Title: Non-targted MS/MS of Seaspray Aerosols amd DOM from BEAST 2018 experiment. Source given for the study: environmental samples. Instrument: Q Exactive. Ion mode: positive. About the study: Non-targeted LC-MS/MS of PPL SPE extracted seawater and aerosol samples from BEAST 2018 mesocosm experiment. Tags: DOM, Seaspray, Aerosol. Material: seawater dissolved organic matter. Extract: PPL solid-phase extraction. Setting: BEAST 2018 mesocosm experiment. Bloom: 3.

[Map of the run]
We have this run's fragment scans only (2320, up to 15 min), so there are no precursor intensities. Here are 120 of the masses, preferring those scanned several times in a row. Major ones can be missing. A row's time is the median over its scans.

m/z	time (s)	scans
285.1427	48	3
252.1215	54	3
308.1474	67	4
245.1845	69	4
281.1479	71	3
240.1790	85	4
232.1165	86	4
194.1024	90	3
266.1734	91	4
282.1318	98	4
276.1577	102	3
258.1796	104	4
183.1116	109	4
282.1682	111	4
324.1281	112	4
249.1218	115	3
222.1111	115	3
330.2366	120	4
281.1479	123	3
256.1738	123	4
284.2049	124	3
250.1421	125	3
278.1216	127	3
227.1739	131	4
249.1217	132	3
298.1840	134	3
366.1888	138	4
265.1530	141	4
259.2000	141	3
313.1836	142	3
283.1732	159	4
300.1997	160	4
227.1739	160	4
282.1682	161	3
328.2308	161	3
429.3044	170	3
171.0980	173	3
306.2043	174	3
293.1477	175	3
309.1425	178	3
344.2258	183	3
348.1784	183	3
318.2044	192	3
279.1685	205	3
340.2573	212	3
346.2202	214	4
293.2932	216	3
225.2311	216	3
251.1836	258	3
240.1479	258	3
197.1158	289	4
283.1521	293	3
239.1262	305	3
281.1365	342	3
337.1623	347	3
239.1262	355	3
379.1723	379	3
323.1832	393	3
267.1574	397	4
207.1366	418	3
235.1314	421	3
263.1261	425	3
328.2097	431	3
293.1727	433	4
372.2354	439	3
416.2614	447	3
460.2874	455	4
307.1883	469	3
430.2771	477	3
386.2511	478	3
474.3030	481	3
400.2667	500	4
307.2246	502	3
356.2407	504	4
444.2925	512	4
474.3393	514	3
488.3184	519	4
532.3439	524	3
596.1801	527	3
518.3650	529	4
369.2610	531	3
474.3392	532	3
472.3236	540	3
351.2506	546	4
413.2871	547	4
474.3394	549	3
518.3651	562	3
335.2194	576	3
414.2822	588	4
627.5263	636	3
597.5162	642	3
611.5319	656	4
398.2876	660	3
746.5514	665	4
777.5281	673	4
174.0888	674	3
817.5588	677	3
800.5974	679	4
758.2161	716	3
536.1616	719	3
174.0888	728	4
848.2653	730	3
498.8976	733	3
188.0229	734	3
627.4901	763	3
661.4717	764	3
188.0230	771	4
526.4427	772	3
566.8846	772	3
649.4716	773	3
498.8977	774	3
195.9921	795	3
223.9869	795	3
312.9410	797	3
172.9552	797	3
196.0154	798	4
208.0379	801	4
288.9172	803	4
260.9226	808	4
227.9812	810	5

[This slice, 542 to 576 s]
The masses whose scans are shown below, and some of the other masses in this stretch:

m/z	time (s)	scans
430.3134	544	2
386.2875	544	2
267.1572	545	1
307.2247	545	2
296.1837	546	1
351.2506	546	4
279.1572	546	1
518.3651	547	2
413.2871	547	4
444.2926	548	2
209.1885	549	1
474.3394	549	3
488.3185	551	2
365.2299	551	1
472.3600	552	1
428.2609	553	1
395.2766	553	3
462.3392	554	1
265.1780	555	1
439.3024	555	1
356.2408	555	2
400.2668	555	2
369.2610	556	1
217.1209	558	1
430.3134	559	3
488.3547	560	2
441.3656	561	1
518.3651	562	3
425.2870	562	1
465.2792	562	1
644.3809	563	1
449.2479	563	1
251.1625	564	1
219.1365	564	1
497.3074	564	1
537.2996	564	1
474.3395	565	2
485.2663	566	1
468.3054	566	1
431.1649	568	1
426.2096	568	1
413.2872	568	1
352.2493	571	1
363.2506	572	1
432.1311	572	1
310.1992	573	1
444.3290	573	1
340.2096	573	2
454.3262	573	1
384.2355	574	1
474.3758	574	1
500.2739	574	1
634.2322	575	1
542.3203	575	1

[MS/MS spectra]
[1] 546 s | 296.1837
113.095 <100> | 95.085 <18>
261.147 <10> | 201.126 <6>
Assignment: The ion is C16H26NO4+.
Fragment ions:
95.085 C7H11+
113.095 C7H13O+
201.126 C14H17O+
261.147 C16H21O3+

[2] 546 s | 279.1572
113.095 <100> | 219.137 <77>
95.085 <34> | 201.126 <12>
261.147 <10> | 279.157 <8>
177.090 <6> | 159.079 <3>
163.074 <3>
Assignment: Likely formula C16H22O4 ([M+H]+, ion C16H23O4+).
Fragment ions:
95.085 C7H11+
113.095 C7H13O+
177.090 C11H13O2+
201.126 C14H17O+
219.137 C14H19O2+
261.147 C16H21O3+
279.157 precursor

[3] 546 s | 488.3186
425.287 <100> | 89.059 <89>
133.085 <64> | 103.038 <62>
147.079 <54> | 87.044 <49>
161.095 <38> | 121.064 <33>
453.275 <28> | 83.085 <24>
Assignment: Likely formula C25H42O8 ([M+NH4]+, ion C25H46NO8+).
Fragment ions:
83.085 C6H11+
87.044 C4H7O2+
89.059 C4H9O2+
103.038 C4H7O3+
121.064 C8H9O+
133.085 C6H13O3+
147.079 C10H11O+
161.095 C11H13O+
425.287 C24H41O6+

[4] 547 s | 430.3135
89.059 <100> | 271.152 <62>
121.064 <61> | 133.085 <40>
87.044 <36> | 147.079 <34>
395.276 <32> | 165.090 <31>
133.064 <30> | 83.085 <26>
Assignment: The ion is C23H44NO6+.
Fragment ions:
83.085 C6H11+
87.044 C4H7O2+
121.064 C8H9O+
133.064 C9H9O+
147.079 C10H11O+
165.090 C10H13O2+
271.152 C14H23O5+
395.276 C23H39O5+

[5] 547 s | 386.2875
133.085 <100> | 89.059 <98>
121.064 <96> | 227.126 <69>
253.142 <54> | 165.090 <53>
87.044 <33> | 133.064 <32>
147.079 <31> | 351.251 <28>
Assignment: Likely formula C21H36O5 ([M+NH4]+, ion C21H40NO5+).
Fragment ions:
87.044 C4H7O2+
121.064 C8H9O+
133.064 C9H9O+
147.079 C10H11O+
165.090 C10H13O2+
227.126 C12H19O4+
351.251 C21H35O4+

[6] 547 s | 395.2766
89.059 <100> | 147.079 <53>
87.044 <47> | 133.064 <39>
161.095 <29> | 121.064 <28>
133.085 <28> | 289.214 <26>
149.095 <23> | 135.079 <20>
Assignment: The ion is C23H39O5+.
Fragment ions:
87.044 C4H7O2+
121.064 C8H9O+
133.064 C9H9O+
135.079 C9H11O+
147.079 C10H11O+
149.095 C10H13O+
161.095 C11H13O+
289.214 C19H29O2+

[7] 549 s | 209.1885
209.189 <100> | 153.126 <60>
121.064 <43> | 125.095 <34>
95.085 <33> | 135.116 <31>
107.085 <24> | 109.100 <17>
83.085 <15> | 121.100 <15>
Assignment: The ion is C14H25O+.
Fragment ions:
83.085 C6H11+
95.085 C7H11+
107.085 C8H11+
109.100 C8H13+
121.100 C9H13+
125.095 C8H13O+
135.116 C10H15+
153.126 C10H17O+
209.189 precursor

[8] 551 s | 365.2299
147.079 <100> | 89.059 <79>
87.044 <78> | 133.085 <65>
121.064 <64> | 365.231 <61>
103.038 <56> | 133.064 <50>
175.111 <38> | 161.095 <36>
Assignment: The ion is C21H33O5+.
Fragment ions:
87.044 C4H7O2+
103.038 C4H7O3+
121.064 C8H9O+
133.064 C9H9O+
147.079 C10H11O+
161.095 C11H13O+
175.111 C12H15O+
365.231 precursor

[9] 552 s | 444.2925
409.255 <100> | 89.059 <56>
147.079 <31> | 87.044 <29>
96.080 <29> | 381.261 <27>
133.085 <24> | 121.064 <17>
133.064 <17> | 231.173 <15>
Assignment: The ion is C23H42NO7+.
Fragment ions:
87.044 C4H7O2+
89.059 C4H9O2+
121.064 C8H9O+
133.064 C9H9O+
133.085 C6H13O3+
147.079 C10H11O+
231.173 C16H23O+
381.261 C22H37O5+
409.255 C23H37O6+

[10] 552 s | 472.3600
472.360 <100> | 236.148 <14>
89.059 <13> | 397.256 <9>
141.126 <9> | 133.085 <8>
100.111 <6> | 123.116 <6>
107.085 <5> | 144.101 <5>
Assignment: lyso-DGTS or lyso-DGTA betaine lipid; LDGTS 16:1; C26H49NO6; [M+H]+.
Fragment ions:
100.111 C6H14N+
107.085 C8H11+
123.116 C9H15+
141.126 C9H17O+
144.101 C7H14NO2+
236.148 C10H22NO5+
472.360 precursor

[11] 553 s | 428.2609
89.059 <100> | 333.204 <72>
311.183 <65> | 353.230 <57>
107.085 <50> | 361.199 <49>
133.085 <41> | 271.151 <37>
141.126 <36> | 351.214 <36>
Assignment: Likely formula C22H34O7 ([M+NH4]+, ion C22H38NO7+).
Fragment ions:
89.059 C4H9O2+
107.085 C8H11+
133.085 C6H13O3+
141.126 C9H17O+
311.183 C17H27O5+
333.204 C20H29O4+
351.214 C20H31O5+
353.230 C20H33O5+
361.199 C21H29O5+

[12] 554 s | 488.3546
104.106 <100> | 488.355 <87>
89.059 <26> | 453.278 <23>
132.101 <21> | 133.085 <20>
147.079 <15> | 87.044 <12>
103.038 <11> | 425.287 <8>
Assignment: The ion is C26H50NO7+. Class: Phenol ethers. A better scan would help confirm this.
Fragment ions:
87.044 C4H7O2+
103.038 C4H7O3+
147.079 C10H11O+
425.287 C24H41O6+
488.355 precursor

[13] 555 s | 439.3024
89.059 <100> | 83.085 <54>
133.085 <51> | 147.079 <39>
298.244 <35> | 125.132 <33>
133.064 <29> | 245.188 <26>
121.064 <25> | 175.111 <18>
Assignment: Likely formula C25H42O6 ([M+H]+, ion C25H43O6+).
Fragment ions:
83.085 C6H11+
121.064 C8H9O+
125.132 C9H17+
133.064 C9H9O+
147.079 C10H11O+
175.111 C12H15O+
245.188 C17H25O+

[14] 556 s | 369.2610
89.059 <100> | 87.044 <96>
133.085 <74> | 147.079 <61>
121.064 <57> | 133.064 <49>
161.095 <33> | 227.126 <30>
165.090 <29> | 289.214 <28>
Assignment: Likely formula C21H36O5 ([M+H]+, ion C21H37O5+).
Fragment ions:
87.044 C4H7O2+
121.064 C8H9O+
133.064 C9H9O+
147.079 C10H11O+
161.095 C11H13O+
165.090 C10H13O2+
227.126 C12H19O4+
289.214 C19H29O2+

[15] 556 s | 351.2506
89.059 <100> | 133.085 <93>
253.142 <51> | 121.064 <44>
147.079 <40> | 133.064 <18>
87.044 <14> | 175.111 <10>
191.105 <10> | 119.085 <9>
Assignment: The ion is C21H35O4+.
Fragment ions:
87.044 C4H7O2+
119.085 C9H11+
121.064 C8H9O+
133.064 C9H9O+
147.079 C10H11O+
175.111 C12H15O+
191.105 C12H15O2+
253.142 C14H21O4+

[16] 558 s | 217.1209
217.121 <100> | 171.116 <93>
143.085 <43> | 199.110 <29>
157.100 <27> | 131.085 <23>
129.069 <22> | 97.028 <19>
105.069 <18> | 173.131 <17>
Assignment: The ion is C14H17O2+.
Fragment ions:
97.028 C5H5O2+
105.069 C8H9+
129.069 C10H9+
131.085 C10H11+
143.085 C11H11+
157.100 C12H13+
171.116 C13H15+
173.131 C13H17+
199.110 C14H15O+
217.121 precursor

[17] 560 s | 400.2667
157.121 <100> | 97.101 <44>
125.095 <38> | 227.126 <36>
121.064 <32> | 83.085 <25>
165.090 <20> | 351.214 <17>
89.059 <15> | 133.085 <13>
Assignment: Likely formula C21H34O6 ([M+NH4]+, ion C21H38NO6+).
Fragment ions:
83.085 C6H11+
97.101 C7H13+
121.064 C8H9O+
125.095 C8H13O+
157.121 C9H17O2+
165.090 C10H13O2+
227.126 C12H19O4+
351.214 C20H31O5+

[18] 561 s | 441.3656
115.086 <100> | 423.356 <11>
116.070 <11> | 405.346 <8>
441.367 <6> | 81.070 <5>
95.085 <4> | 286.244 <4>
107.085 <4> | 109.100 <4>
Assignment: Likely formula C25H48N2O4 ([M+H]+, ion C25H49N2O4+). Class: Carboxylic acids and derivatives.
Fragment ions:
81.070 C6H9+
95.085 C7H11+
107.085 C8H11+
109.100 C8H13+
115.086 C5H11N2O+
116.070 C5H10NO2+
405.346 C25H45N2O2+
423.356 C25H47N2O3+
441.367 precursor

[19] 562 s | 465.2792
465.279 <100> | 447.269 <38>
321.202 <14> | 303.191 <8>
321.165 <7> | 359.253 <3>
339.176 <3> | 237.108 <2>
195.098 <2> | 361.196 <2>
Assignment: Likely formula C24H42O7 ([M+Na]+, ion C24H42NaO7+).
Fragment ions:
195.098 C9H16NaO3+
237.108 C11H18NaO4+
303.191 C17H28NaO3+
321.165 C16H26NaO5+
321.202 C17H30NaO4+
339.176 C16H28NaO6+
359.253 C21H36NaO3+
361.196 C19H30NaO5+
447.269 C24H40NaO6+
465.279 precursor

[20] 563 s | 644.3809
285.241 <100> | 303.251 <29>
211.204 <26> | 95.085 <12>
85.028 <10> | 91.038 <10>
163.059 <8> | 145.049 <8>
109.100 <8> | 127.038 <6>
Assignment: Tentative composition C29H58NO14+.
Fragment ions:
85.028 C4H5O2+
91.038 C3H7O3+
95.085 C7H11+
109.100 C8H13+
127.038 C6H7O3+
145.049 C6H9O4+
163.059 C6H11O5+
211.204 C14H27O+
285.241 C17H33O3+
303.251 C17H35O4+

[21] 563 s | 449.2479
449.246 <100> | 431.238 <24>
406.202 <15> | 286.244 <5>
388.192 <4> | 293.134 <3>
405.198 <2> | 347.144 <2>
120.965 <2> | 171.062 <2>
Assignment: Tentative composition C23H38NaO7+.
Fragment ions:
171.062 C6H12NaO4+
293.134 C14H22NaO5+
347.144 C17H24NaO6+
431.238 C23H36NaO6+
449.246 precursor

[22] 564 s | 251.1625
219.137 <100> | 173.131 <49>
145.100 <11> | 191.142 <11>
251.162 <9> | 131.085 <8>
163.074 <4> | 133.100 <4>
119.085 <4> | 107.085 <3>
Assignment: Likely formula C15H22O3 ([M+H]+, ion C15H23O3+).
Fragment ions:
131.085 C10H11+
145.100 C11H13+
173.131 C13H17+
191.142 C13H19O+
219.137 C14H19O2+
251.162 precursor
Ranked candidates for C15H22O3 [M+H]+:
C=C1C2CCC(C)(C)C1CCC(=O)C2C(=O)OC 0.06
3-(2-adamantyl)-2-(methoxymethyl)prop-2-enoic acid, COCC(=CC1C2CC3CC(C2)CC1C3)C(=O)O 0.04
something else 0.90

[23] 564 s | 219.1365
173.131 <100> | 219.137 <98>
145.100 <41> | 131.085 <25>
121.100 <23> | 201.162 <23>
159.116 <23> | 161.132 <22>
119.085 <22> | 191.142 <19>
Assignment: The ion is C14H19O2+.
Fragment ions:
119.085 C9H11+
121.100 C9H13+
131.085 C10H11+
145.100 C11H13+
159.116 C12H15+
161.132 C12H17+
173.131 C13H17+
191.142 C13H19O+
219.137 precursor

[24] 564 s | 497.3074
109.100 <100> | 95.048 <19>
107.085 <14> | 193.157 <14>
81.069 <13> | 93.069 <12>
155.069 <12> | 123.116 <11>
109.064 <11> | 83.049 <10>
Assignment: Likely formula C27H44O8 ([M+H]+, ion C27H45O8+).
Fragment ions:
81.069 C6H9+
83.049 C5H7O+
93.069 C7H9+
95.048 C6H7O+
107.085 C8H11+
109.064 C7H9O+
109.100 C8H13+
123.116 C9H15+
155.069 C8H11O3+
193.157 C13H21O+

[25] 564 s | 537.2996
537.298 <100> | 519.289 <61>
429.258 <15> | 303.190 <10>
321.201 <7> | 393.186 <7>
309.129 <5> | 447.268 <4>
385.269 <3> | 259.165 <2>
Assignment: Likely formula C27H46O9 ([M+Na]+, ion C27H46NaO9+).
Fragment ions:
303.190 C17H28NaO3+
309.129 C14H22NaO6+
321.201 C17H30NaO4+
385.269 C23H38NaO3+
393.186 C19H30NaO7+
429.258 C24H38NaO5+
447.268 C24H40NaO6+
519.289 C27H44NaO8+
537.298 precursor

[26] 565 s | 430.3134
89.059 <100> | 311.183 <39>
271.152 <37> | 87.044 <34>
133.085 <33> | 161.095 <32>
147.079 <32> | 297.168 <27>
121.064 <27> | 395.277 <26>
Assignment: Likely formula C23H40O6 ([M+NH4]+, ion C23H44NO6+).
Fragment ions:
87.044 C4H7O2+
121.064 C8H9O+
147.079 C10H11O+
161.095 C11H13O+
271.152 C14H23O5+
395.277 C23H39O5+

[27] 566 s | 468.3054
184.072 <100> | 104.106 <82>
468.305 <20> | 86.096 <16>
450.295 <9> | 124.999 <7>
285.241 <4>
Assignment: [M+H]+ of LPC 14:0, C22H46NO7P (rule-based lipid annotation).
Fragment ions:
86.096 C5H12N+
104.106 C5H14NO+
124.999 C2H6O4P+
184.072 C5H15NO4P+
450.295 C22H45NO6P+
468.305 precursor

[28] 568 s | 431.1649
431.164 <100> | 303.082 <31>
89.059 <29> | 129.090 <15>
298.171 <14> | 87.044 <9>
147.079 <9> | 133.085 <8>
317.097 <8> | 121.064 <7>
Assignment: Likely formula C21H28O8 ([M+Na]+, ion C21H28NaO8+).
Fragment ions:
87.044 C4H7O2+
89.059 C4H9O2+
121.064 C8H9O+
129.090 C7H13O2+
133.085 C6H13O3+
147.079 C10H11O+
303.082 C14H16NaO6+
317.097 C15H18NaO6+
431.164 precursor

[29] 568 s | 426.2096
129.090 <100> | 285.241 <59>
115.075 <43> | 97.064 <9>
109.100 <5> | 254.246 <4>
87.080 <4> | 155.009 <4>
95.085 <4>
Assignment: Elutes with scan 28, and together they fit one molecule, C21H28O8, as [M+Na]+ there and [M+NH4]+ here. So this ion is probably C21H32NO8+.
Fragment ions:
87.080 C5H11O+
97.064 C6H9O+
109.100 C8H13+
115.075 C6H11O2+
129.090 C7H13O2+

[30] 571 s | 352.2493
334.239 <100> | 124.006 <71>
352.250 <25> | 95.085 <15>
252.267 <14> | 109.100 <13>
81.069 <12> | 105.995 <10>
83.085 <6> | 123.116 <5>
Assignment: Likely formula C17H37NO4S ([M+H]+, ion C17H38NO4S+). Class: Organic sulfonic acids and derivatives.
Fragment ions:
81.069 C6H9+
83.085 C6H11+
95.085 C7H11+
105.995 C2H4NO2S+
109.100 C8H13+
123.116 C9H15+
124.006 C2H6NO3S+
252.267 C17H34N+
334.239 C17H36NO3S+
352.250 precursor

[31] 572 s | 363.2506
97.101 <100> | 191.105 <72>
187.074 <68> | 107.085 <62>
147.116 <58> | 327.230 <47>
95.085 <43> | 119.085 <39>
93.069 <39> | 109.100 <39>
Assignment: The ion is C22H35O4+.
Fragment ions:
93.069 C7H9+
95.085 C7H11+
97.101 C7H13+
107.085 C8H11+
109.100 C8H13+
119.085 C9H11+
147.116 C11H15+
187.074 C12H11O2+
191.105 C12H15O2+
327.230 C22H31O2+

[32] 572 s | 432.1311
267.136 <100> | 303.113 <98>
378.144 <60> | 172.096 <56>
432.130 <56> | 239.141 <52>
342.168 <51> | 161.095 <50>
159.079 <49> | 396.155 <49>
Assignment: Tentative composition C20H28Cl2NO5+.
Fragment ions:
159.079 C11H11O+
161.095 C11H13O+
172.096 C8H14NO3+
239.141 C17H19O+
267.136 C18H19O2+
303.113 C18H20ClO2+
378.144 C20H25ClNO4+
396.155 C20H27ClNO5+
432.130 precursor

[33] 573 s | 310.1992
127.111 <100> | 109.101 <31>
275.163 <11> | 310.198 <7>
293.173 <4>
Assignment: The ion is C17H28NO4+.
Fragment ions:
109.101 C8H13+
127.111 C8H15O+
275.163 C17H23O3+
293.173 C17H25O4+
310.198 precursor

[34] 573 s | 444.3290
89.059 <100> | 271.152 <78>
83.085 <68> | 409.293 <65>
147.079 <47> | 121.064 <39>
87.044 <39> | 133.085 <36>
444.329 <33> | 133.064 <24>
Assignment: Tentatively CCCCCCCCc1ccc(OCCOCCOCCOCCOCCO)cc1 or a related isomer (C24H42O6, [M+NH4]+). Class: Phenol ethers.
Fragment ions:
83.085 C6H11+
87.044 C4H7O2+
121.064 C8H9O+
133.064 C9H9O+
147.079 C10H11O+
271.152 C14H23O5+
409.293 C24H41O5+
444.329 precursor

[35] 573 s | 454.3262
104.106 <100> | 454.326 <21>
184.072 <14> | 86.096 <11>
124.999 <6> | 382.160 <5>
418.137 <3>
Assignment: Likely the lipid LPC O-14:0 (C22H48NO6P, [M+H]+).
Fragment ions:
86.096 C5H12N+
104.106 C5H14NO+
124.999 C2H6O4P+
184.072 C5H15NO4P+
454.326 precursor

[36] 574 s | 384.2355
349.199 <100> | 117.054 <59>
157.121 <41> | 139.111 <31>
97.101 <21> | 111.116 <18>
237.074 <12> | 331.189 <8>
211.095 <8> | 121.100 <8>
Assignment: Likely formula C20H30O6 ([M+NH4]+, ion C20H34NO6+).
Fragment ions:
97.101 C7H13+
111.116 C8H15+
117.054 C5H9O3+
121.100 C9H13+
139.111 C9H15O+
157.121 C9H17O2+
211.095 C11H15O4+
331.189 C20H27O4+
349.199 C20H29O5+

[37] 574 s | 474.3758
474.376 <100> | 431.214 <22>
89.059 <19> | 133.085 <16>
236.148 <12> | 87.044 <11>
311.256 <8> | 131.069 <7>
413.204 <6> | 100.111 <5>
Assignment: [M+H]+ of LDGTS 16:0, C26H51NO6 (rule-based lipid annotation). Branching and the place of the chain on the backbone are not determined.
Fragment ions:
87.044 C4H7O2+
100.111 C6H14N+
131.069 C6H11O3+
236.148 C10H22NO5+
311.256 C19H35O3+
474.376 precursor

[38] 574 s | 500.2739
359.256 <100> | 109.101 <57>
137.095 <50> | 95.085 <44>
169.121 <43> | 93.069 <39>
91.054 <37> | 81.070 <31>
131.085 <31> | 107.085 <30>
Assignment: Level 3: LPE 20:5 | C25H42NO7P | [M+H]+.
Fragment ions:
81.070 C6H9+
91.054 C7H7+
93.069 C7H9+
95.085 C7H11+
107.085 C8H11+
109.101 C8H13+
131.085 C10H11+
137.095 C9H13O+
169.121 C10H17O2+
359.256 C23H35O3+

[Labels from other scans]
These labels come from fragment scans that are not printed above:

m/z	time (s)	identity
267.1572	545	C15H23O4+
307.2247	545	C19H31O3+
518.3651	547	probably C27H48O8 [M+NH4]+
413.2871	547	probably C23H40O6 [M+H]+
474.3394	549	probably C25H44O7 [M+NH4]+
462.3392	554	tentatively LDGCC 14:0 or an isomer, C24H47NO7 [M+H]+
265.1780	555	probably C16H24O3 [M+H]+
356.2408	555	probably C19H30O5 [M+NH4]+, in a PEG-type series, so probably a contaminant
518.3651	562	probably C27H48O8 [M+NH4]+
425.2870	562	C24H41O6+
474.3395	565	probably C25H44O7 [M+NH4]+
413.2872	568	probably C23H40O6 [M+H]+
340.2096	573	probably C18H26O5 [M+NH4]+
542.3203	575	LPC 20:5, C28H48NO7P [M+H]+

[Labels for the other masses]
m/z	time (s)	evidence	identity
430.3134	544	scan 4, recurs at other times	C23H44NO6+ (perhaps background, or a peak's tail)
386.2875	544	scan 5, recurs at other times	probably C21H36O5 [M+NH4]+ (perhaps background, or a peak's tail)
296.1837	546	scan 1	C16H26NO4+
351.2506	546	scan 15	C21H35O4+
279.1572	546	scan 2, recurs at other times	probably C16H22O4 [M+H]+ (perhaps background, or a peak's tail)
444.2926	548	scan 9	C23H42NO7+, in a PEG-type series, so probably a contaminant
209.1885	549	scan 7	C14H25O+
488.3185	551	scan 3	probably C25H42O8 [M+NH4]+, in a PEG-type series, so probably a contaminant
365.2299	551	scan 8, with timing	probably [M+H-H2O]+ of the molecule that gives 400.2668 (C21H34O6), in a PEG-type series, so probably a contaminant
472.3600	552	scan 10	LDGTS 16:1, C26H49NO6 [M+H]+
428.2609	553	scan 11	probably C22H34O7 [M+NH4]+
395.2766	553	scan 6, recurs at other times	C23H39O5+ (perhaps background, or a peak's tail)
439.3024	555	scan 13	probably C25H42O6 [M+H]+
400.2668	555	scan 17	probably C21H34O6 [M+NH4]+, in a PEG-type series, so probably a contaminant
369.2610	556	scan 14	probably C21H36O5 [M+H]+
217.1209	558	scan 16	C14H17O2+
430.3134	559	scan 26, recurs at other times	probably C23H40O6 [M+NH4]+ (perhaps background, or a peak's tail)
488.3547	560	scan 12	probably C26H50NO7+
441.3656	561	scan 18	probably C25H48N2O4 [M+H]+
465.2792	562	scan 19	probably C24H42O7 [M+Na]+
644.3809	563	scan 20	tentatively C29H58NO14+
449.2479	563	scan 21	tentatively C23H38NaO7+
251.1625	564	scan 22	probably C15H22O3 [M+H]+
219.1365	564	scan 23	C14H19O2+
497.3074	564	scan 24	probably C27H44O8 [M+H]+
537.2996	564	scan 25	probably C27H46O9 [M+Na]+
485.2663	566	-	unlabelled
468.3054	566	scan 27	LPC 14:0, C22H46NO7P [M+H]+
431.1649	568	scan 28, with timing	probably [M+Na]+ of the molecule that gives 426.2096 (C21H28O8)
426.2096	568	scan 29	probably C21H28O8 [M+NH4]+
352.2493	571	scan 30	probably C17H37NO4S [M+H]+
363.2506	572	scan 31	C22H35O4+
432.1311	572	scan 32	tentatively C20H28Cl2NO5+
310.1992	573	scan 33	C17H28NO4+
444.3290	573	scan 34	tentatively CCCCCCCCc1ccc(OCCOCCOCCOCCOCCO)cc1 or an isomer, C24H42O6 [M+NH4]+, usually a lab contaminant
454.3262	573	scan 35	likely LPC O-14:0, C22H48NO6P [M+H]+
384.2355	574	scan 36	probably C20H30O6 [M+NH4]+
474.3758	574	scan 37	LDGTS 16:0, C26H51NO6 [M+H]+
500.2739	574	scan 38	LPE 20:5, C25H42NO7P [M+H]+
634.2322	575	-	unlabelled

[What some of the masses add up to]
- At 555 s, 2 masses probably come from one molecule, C21H34O6, in a PEG-type series, so probably a contaminant: 400.2668 [M+NH4]+ and 365.2299 [M+H-H2O]+.
- At 568 s, 2 masses probably come from one molecule, C21H28O8: 426.2096 [M+NH4]+ and 431.1649 [M+Na]+.